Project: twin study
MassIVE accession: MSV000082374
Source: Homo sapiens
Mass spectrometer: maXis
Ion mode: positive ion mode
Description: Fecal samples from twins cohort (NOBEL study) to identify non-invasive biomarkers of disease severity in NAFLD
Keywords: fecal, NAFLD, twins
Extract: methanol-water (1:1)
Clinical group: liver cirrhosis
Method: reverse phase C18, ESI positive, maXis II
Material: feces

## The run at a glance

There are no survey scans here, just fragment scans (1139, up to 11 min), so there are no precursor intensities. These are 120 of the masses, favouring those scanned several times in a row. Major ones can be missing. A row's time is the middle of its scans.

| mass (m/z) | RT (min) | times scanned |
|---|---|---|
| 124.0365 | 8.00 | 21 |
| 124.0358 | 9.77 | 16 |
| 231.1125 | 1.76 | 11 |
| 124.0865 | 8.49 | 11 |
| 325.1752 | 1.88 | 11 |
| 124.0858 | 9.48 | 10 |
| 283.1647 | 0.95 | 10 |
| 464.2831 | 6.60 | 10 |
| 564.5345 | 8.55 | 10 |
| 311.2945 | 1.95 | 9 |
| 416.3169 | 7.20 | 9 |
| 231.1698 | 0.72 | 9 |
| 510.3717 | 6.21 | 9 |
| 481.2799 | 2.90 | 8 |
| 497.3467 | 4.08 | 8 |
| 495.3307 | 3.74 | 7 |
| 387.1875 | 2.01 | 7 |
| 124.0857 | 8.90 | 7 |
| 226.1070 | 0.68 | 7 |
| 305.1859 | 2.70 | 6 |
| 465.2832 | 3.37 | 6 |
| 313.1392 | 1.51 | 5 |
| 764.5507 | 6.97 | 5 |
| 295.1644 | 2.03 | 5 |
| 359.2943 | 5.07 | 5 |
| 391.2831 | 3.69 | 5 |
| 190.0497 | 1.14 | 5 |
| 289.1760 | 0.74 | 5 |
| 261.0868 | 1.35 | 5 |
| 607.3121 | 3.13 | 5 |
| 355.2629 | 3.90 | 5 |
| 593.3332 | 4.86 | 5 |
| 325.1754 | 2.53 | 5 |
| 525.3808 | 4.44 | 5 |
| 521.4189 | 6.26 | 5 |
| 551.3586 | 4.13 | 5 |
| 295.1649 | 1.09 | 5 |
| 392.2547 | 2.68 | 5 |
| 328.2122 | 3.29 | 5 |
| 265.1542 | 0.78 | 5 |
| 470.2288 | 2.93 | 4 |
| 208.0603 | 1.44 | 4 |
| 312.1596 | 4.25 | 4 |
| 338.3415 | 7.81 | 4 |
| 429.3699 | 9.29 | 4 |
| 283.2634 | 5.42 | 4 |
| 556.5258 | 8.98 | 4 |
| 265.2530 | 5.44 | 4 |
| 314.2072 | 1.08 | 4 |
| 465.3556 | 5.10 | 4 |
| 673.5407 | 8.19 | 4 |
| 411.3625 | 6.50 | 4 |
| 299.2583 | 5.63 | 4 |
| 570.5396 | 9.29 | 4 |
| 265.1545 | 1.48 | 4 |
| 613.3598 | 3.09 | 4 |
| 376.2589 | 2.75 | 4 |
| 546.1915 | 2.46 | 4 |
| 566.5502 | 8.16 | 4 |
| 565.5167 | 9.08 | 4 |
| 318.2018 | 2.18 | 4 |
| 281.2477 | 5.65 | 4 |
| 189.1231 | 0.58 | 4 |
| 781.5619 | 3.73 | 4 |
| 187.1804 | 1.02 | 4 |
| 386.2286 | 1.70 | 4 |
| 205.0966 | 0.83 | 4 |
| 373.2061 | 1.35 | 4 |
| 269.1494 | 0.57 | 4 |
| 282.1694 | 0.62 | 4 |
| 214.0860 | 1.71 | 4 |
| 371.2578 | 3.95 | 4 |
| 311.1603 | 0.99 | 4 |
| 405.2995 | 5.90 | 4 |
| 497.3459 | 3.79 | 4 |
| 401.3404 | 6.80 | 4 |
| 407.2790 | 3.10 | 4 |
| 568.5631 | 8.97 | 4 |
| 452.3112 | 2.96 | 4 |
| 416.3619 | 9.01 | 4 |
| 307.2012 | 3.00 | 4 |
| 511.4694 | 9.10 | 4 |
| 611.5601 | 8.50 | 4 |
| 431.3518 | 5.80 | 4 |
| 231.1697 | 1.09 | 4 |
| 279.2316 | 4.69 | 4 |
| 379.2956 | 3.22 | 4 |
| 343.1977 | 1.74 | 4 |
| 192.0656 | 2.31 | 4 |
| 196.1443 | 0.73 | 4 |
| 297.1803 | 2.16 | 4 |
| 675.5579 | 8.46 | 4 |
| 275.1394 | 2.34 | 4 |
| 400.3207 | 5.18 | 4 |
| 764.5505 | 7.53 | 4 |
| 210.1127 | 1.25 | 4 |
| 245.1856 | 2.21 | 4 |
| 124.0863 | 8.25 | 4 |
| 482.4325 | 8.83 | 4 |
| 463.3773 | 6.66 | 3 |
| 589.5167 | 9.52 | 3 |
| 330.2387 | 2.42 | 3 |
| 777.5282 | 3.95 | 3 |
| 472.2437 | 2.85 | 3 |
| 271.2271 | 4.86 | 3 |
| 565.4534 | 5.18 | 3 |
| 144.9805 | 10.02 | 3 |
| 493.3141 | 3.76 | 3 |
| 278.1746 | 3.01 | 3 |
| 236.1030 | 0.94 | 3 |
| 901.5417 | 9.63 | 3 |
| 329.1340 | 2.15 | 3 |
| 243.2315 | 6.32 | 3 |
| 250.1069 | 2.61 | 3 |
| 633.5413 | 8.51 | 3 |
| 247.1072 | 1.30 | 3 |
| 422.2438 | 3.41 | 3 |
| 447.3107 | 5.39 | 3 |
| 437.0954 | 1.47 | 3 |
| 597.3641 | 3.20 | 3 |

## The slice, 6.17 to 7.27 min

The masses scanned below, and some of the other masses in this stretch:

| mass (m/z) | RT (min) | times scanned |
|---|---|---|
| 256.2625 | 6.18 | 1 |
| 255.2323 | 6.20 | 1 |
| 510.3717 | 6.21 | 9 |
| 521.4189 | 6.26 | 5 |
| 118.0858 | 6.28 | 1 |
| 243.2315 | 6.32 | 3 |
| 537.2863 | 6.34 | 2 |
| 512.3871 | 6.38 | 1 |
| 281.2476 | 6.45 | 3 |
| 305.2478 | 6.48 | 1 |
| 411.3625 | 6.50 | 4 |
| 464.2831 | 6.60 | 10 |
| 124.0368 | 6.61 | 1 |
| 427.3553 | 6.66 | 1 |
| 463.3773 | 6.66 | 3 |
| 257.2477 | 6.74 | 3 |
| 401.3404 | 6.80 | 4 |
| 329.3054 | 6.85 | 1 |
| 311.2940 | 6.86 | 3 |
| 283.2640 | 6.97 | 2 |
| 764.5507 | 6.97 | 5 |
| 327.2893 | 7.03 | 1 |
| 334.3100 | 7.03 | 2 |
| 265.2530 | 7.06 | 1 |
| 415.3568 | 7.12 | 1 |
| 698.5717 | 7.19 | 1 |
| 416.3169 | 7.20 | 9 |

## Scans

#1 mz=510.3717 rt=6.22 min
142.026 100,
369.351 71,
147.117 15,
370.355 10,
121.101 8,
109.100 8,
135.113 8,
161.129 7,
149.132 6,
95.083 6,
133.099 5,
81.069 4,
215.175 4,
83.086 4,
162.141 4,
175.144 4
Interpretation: [M+H]+ of C29H52NO4P; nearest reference CC(C)CCCC(C)C1CCC2C3CC=C4CC(OP(=O)(O)OCCN)CCC4(C)C3CCC12C, or a close isomer.
Assigned peaks:
- m/z 369.351 C27H45+
- m/z 149.132 C11H17+
- m/z 147.117 C11H15+
- m/z 142.026 C2H9NO4P+
- m/z 121.101 C9H13+
- m/z 109.100 C8H13+
- m/z 83.086 C6H11+
- m/z 81.069 C6H9+

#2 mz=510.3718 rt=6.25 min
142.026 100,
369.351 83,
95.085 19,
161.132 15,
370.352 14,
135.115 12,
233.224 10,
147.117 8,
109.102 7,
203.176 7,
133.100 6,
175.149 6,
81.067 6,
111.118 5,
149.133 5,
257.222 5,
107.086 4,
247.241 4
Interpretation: [M+H]+ of C29H52NO4P; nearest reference CC(C)CCCC(C)C1CCC2C3CC=C4CC(OP(=O)(O)OCCN)CCC4(C)C3CCC12C, or a close isomer.
Assigned peaks:
- m/z 369.351 C27H45+
- m/z 247.241 C18H31+
- m/z 161.132 C12H17+
- m/z 149.133 C11H17+
- m/z 147.117 C11H15+
- m/z 142.026 C2H9NO4P+
- m/z 133.100 C10H13+
- m/z 107.086 C8H11+
- m/z 95.085 C7H11+

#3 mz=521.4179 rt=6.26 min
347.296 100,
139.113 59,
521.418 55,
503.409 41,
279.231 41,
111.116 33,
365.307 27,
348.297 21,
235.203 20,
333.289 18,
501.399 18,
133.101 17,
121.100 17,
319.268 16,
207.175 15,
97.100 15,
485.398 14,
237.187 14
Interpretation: Precursor loses H2O to 503.409. By mass alone: 133.101 C10H13+, 121.100 C9H13+, 111.116 C8H15+. No formula scored well. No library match.

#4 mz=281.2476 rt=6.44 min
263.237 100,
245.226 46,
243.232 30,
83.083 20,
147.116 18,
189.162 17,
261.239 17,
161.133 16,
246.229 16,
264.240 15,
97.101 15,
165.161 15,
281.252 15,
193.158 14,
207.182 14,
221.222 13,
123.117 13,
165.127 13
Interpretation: Ion formula C18H33O2+; adduct and structure open. Estimated probability 0.98.
Assigned peaks:
- m/z 263.237 C18H31O+ loss of H2O
- m/z 245.226 C18H29+ loss of 2 H2O
- m/z 243.232 C15H31O2+ loss of C3H2
- m/z 193.158 C13H21O+ loss of C5H12O
- m/z 165.127 C11H17O+
- m/z 147.116 C11H15+
- m/z 123.117 C9H15+
- m/z 97.101 C7H13+

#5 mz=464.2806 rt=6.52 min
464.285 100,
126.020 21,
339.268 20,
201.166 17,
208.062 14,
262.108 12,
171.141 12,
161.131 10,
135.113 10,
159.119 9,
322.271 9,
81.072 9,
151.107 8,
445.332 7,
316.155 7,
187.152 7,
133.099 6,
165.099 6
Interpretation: Best ion formula, uncertain: C26H42NO4S+. A better scan would help confirm this.

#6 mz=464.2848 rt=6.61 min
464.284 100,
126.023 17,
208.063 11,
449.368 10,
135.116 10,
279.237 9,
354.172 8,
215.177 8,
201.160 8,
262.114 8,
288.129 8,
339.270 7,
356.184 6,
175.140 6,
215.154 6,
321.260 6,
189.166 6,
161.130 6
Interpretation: By mass alone: 135.116 C10H15+. No formula scored well. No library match.

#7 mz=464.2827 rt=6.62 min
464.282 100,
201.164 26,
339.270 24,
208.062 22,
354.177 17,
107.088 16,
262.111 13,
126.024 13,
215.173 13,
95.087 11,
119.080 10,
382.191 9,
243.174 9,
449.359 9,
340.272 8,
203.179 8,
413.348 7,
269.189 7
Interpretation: Ion formula C26H42NO4S+; adduct and structure open.

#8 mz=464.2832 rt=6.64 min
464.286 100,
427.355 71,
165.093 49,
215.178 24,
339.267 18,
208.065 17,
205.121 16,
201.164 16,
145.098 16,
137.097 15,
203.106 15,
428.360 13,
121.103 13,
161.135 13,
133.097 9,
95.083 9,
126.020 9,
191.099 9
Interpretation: By mass alone: 133.097 C5H13N2O2+. No formula scored well. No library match.

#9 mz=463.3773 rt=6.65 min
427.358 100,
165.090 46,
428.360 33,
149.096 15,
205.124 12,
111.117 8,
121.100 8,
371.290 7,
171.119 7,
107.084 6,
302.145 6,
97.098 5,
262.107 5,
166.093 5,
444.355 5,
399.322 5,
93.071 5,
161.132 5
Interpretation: Best ion formula, uncertain: C29H51O4+. A better scan would help confirm this.

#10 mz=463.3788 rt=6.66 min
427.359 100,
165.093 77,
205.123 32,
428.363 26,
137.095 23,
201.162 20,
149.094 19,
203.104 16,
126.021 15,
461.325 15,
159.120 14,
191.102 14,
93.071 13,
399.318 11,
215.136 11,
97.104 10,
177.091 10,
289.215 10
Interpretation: Ion formula C29H51O4+; adduct and structure open. A better scan would help confirm this. Some main peaks are unassigned, so the spectrum may be mixed.

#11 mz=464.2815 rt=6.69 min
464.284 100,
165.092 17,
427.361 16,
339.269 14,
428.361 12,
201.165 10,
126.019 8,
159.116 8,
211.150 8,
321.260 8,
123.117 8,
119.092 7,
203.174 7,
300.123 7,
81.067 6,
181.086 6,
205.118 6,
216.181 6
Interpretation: Ion formula C26H42NO4S+; adduct and structure open. A better scan would help confirm this.

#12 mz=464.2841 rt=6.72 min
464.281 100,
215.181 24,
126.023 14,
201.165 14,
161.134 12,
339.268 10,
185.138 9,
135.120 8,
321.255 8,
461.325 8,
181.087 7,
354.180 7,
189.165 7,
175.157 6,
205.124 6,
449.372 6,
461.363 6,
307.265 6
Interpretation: Best ion formula, uncertain: C26H42NO4S+. A better scan would help confirm this.

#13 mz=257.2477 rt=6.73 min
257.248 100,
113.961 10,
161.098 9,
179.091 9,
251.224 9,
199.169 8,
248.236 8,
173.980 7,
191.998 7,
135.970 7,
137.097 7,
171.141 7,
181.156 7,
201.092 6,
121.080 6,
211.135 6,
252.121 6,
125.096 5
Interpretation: Best ion formula, uncertain: C16H33O2+. A better scan would help confirm this.

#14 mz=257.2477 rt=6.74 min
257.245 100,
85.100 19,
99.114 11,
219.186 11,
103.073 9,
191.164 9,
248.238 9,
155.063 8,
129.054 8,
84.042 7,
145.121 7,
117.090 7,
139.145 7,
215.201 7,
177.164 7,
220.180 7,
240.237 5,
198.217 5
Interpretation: Precursor loses C3H6 to 215.201. No formula scored well. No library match.

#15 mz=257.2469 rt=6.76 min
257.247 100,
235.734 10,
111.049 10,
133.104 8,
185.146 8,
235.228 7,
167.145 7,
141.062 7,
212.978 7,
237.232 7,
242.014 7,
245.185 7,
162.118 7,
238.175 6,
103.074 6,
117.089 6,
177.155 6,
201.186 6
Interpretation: Ion formula C16H33O2+; adduct and structure open. A better scan would help confirm this.

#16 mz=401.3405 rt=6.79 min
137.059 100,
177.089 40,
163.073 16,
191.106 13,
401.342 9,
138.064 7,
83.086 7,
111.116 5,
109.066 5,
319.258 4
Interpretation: C27H45O2+; most likely C27H44O2 as [M+H]+. No structure assigned. A better scan would help confirm this. Estimated probability 0.73.
Candidates for C27H44O2 [M+H]+, with the chance of each:
- CC(=CCCC(C)CCCC1(C)CCc2cc(O)cc(C)c2O1)CCCC(C)C: 16%
- 2,8-dimethyl-2-(4,8,12-trimethyltridecyl)chromen-6-ol, Cc1cc(O)cc2c1OC(C)(CCCC(C)CCCC(C)CCCC(C)C)C=C2: 16%
- CC(=CCCC1(C)CCc2cc(O)cc(C)c2O1)CCCC(C)CCCC(C)C: 8%
- CC(C)=CCCC(C)CCCC(C)CCCC1(C)CCc2cc(O)cc(C)c2O1: 5%
- 2,8-dimethyl-2-(2,8,12-trimethyltridecyl)chromen-6-ol, Cc1cc(O)cc2c1OC(C)(CC(C)CCCCCC(C)CCCC(C)C)C=C2: 4%
- not listed: 51%
Assigned peaks:
- m/z 401.342 precursor
- m/z 191.106 C12H15O2+
- m/z 137.059 C8H9O2+
- m/z 111.116 C8H15+
- m/z 83.086 C6H11+

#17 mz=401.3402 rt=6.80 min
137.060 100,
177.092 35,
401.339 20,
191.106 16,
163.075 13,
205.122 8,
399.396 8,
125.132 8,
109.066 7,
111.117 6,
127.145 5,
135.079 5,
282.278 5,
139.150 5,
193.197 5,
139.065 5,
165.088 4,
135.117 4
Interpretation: Ion formula C27H45O2+; adduct and structure open. Estimated probability 0.96.
Candidates for C27H44O2 [M+H]+, with the chance of each:
- 2,8-dimethyl-2-(4,8,12-trimethyltridecyl)chromen-6-ol, Cc1cc(O)cc2c1OC(C)(CCCC(C)CCCC(C)CCCC(C)C)C=C2: 7%
- CC(C)=CCCC(C)CCCC(C)CCCC1(C)CCc2cc(O)cc(C)c2O1: 5%
- CC(=CCCC(C)CCCC1(C)CCc2cc(O)cc(C)c2O1)CCCC(C)C: 4%
- CC(=CCCC1(C)CCc2cc(O)cc(C)c2O1)CCCC(C)CCCC(C)C: 4%
- not listed: 80%
Assigned peaks:
- m/z 401.339 precursor
- m/z 205.122 C13H17O2+
- m/z 191.106 C12H15O2+
- m/z 163.075 C10H11O2+
- m/z 137.060 C8H9O2+
- m/z 135.117 C10H15+
- m/z 135.079 C9H11O+
- m/z 125.132 C9H17+
- m/z 111.117 C8H15+
- m/z 109.066 C7H9O+

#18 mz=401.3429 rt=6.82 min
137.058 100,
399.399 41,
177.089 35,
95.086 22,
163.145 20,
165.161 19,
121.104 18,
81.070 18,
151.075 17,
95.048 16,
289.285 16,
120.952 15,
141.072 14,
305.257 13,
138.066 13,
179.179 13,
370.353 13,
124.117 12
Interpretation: By mass alone: 138.066 C6H8N3O+, 81.070 C6H9+. No formula scored well. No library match.

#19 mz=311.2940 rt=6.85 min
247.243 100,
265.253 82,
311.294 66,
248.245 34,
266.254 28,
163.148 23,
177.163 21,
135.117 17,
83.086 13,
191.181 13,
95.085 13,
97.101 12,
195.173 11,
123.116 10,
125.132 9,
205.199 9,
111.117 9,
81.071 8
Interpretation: Ion formula C20H39O2+; adduct and structure open. A better scan would help confirm this.

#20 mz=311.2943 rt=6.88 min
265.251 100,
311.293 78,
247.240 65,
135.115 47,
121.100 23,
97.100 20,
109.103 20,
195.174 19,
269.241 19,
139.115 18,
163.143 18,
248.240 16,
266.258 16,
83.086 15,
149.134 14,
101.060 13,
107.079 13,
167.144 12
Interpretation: Ion formula C20H39O2+; adduct and structure open. A better scan would help confirm this.

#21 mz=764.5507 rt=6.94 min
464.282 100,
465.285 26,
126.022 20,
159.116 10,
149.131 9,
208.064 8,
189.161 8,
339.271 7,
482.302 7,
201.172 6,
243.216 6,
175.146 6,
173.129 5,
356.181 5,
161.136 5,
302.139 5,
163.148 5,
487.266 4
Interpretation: Tentatively CCCCCCCCC=CCCCCCCCC(=O)OC1CCC2(C)C(CCC3C2CC(O)C2(C)C(C(C)CCC(=O)NCCS(=O)(=O)O)CCC32)C1 or a related isomer (C44H77NO7S, [M+H]+). Estimated probability 0.61. Class: Steroids and steroid derivatives. A better scan would help confirm this.
Assigned peaks:
- m/z 464.282 C26H42NO4S+
- m/z 339.271 C21H39OS+
- m/z 208.064 C7H14NO4S+
- m/z 163.148 C12H19+
- m/z 161.136 C9H21S+
- m/z 159.116 C12H15+
- m/z 149.131 C11H17+
- m/z 126.022 C2H8NO3S+

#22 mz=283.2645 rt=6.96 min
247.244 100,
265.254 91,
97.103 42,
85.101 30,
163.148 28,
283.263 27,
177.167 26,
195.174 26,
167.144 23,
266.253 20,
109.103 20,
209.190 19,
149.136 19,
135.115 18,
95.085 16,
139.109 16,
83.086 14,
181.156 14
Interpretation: Precursor loses H2O to 265.254, 2 H2O to 247.244. By mass alone: 95.085 C7H11+, 85.101 C6H13+, 83.086 C6H11+. No formula scored well. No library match.

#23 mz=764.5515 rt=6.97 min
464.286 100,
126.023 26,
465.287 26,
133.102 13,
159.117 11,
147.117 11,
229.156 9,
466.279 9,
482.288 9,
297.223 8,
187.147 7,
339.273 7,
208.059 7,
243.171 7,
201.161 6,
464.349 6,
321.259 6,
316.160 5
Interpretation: Ion formula C44H78NO7S+; adduct and structure open. A better scan would help confirm this.

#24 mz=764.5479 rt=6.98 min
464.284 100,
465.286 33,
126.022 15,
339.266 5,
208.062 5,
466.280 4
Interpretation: Ion formula C44H78NO7S+; adduct and structure open.

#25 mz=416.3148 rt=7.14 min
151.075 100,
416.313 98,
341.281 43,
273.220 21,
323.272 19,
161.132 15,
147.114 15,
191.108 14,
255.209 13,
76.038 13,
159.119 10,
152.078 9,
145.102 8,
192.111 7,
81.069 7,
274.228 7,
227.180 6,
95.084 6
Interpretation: Ion formula C26H42NO3+; adduct and structure open. Possibly formed in the source. Estimated probability 0.98.
Assigned peaks:
- m/z 416.313 precursor
- m/z 323.272 C24H35+ loss of C2H7NO3
- m/z 273.220 C19H29O+
- m/z 255.209 C19H27+
- m/z 227.180 C17H23+
- m/z 161.132 C12H17+
- m/z 151.075 C9H11O2+
- m/z 145.102 C11H13+
- m/z 81.069 C6H9+

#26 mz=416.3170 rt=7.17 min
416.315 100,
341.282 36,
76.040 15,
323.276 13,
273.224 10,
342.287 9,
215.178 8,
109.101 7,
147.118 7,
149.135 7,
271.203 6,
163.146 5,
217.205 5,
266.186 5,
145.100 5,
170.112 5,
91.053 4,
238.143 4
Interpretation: Ion formula C26H42NO3+; adduct and structure open. A better scan would help confirm this. Estimated probability 0.93.
Candidates for C26H43NO4 [M+H-H2O]+, with the chance of each:
- Glycolithocholic acid, CC(CCC(=O)NCC(=O)O)C1CCC2C3CCC4CC(O)CCC4(C)C3CCC12C: 21%
- not listed: 79%
Assigned peaks:
- m/z 416.315 precursor
- m/z 341.282 C24H37O+ loss of C2H5NO2
- m/z 266.186 C16H26O3+•
- m/z 238.143 C13H20NO3+
- m/z 215.178 C16H23+
- m/z 145.100 C11H13+
- m/z 109.101 C8H13+
- m/z 91.053 C7H7+
- m/z 76.040 C2H6NO2+

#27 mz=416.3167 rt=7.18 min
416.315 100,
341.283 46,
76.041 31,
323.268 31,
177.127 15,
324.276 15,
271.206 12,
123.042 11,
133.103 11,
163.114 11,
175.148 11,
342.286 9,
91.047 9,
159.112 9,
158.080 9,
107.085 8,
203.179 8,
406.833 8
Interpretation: Ion formula C26H42NO3+; adduct and structure open. A better scan would help confirm this.

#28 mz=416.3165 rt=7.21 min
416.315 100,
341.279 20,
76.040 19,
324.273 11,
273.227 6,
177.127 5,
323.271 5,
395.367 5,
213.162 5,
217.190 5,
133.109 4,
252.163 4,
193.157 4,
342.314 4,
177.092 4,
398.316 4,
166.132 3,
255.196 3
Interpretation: Best ion formula, uncertain: C26H42NO3+. A better scan would help confirm this.

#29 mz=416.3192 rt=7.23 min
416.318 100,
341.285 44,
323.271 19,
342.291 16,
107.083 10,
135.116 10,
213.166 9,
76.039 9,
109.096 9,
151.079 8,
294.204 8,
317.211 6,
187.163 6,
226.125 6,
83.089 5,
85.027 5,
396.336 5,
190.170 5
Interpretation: By mass alone: 135.116 C10H15+, 76.039 C2H6NO2+. No formula scored well. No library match.

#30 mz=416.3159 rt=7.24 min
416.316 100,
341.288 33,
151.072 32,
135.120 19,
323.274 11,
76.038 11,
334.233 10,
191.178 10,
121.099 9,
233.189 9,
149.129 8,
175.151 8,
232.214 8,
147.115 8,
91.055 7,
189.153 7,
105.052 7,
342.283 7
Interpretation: Best ion formula, uncertain: C26H42NO3+. Possibly formed in the source.

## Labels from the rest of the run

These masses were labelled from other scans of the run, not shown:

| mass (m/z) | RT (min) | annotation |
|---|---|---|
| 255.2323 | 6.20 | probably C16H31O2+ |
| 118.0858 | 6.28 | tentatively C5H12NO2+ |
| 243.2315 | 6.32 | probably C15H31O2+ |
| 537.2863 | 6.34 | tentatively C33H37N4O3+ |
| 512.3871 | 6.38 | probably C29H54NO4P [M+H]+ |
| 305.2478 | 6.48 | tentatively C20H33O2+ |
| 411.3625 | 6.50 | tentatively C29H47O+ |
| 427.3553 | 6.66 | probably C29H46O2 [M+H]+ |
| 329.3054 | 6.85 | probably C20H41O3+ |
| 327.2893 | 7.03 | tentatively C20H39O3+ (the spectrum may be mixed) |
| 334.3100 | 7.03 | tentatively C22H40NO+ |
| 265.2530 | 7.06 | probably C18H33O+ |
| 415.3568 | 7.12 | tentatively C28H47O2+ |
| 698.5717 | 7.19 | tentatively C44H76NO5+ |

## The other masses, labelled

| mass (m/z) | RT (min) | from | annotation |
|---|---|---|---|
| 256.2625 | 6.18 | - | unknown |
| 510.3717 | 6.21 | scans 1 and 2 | tentatively CC(C)CCCC(C)C1CCC2C3CC=C4CC(OP(=O)(O)OCCN)CCC4(C)C3CCC12C or an isomer, C29H52NO4P [M+H]+ |
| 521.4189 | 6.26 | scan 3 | unknown |
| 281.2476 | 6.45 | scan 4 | C18H33O2+ |
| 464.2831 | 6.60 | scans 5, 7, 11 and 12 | tentatively C26H42NO4S+ |
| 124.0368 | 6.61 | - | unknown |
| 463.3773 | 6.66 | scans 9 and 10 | tentatively C29H51O4+ |
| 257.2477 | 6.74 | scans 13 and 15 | tentatively C16H33O2+ |
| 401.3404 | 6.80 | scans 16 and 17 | probably C27H44O2 [M+H]+ |
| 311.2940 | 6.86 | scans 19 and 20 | probably C20H39O2+ |
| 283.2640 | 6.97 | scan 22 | unknown |
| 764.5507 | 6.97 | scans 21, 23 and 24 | tentatively CCCCCCCCC=CCCCCCCCC(=O)OC1CCC2(C)C(CCC3C2CC(O)C2(C)C(C(C)CCC(=O)NCCS(=O)(=O)O)CCC32)C1 or an isomer, C44H77NO7S [M+H]+ |
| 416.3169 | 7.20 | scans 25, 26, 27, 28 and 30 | C26H42NO3+ |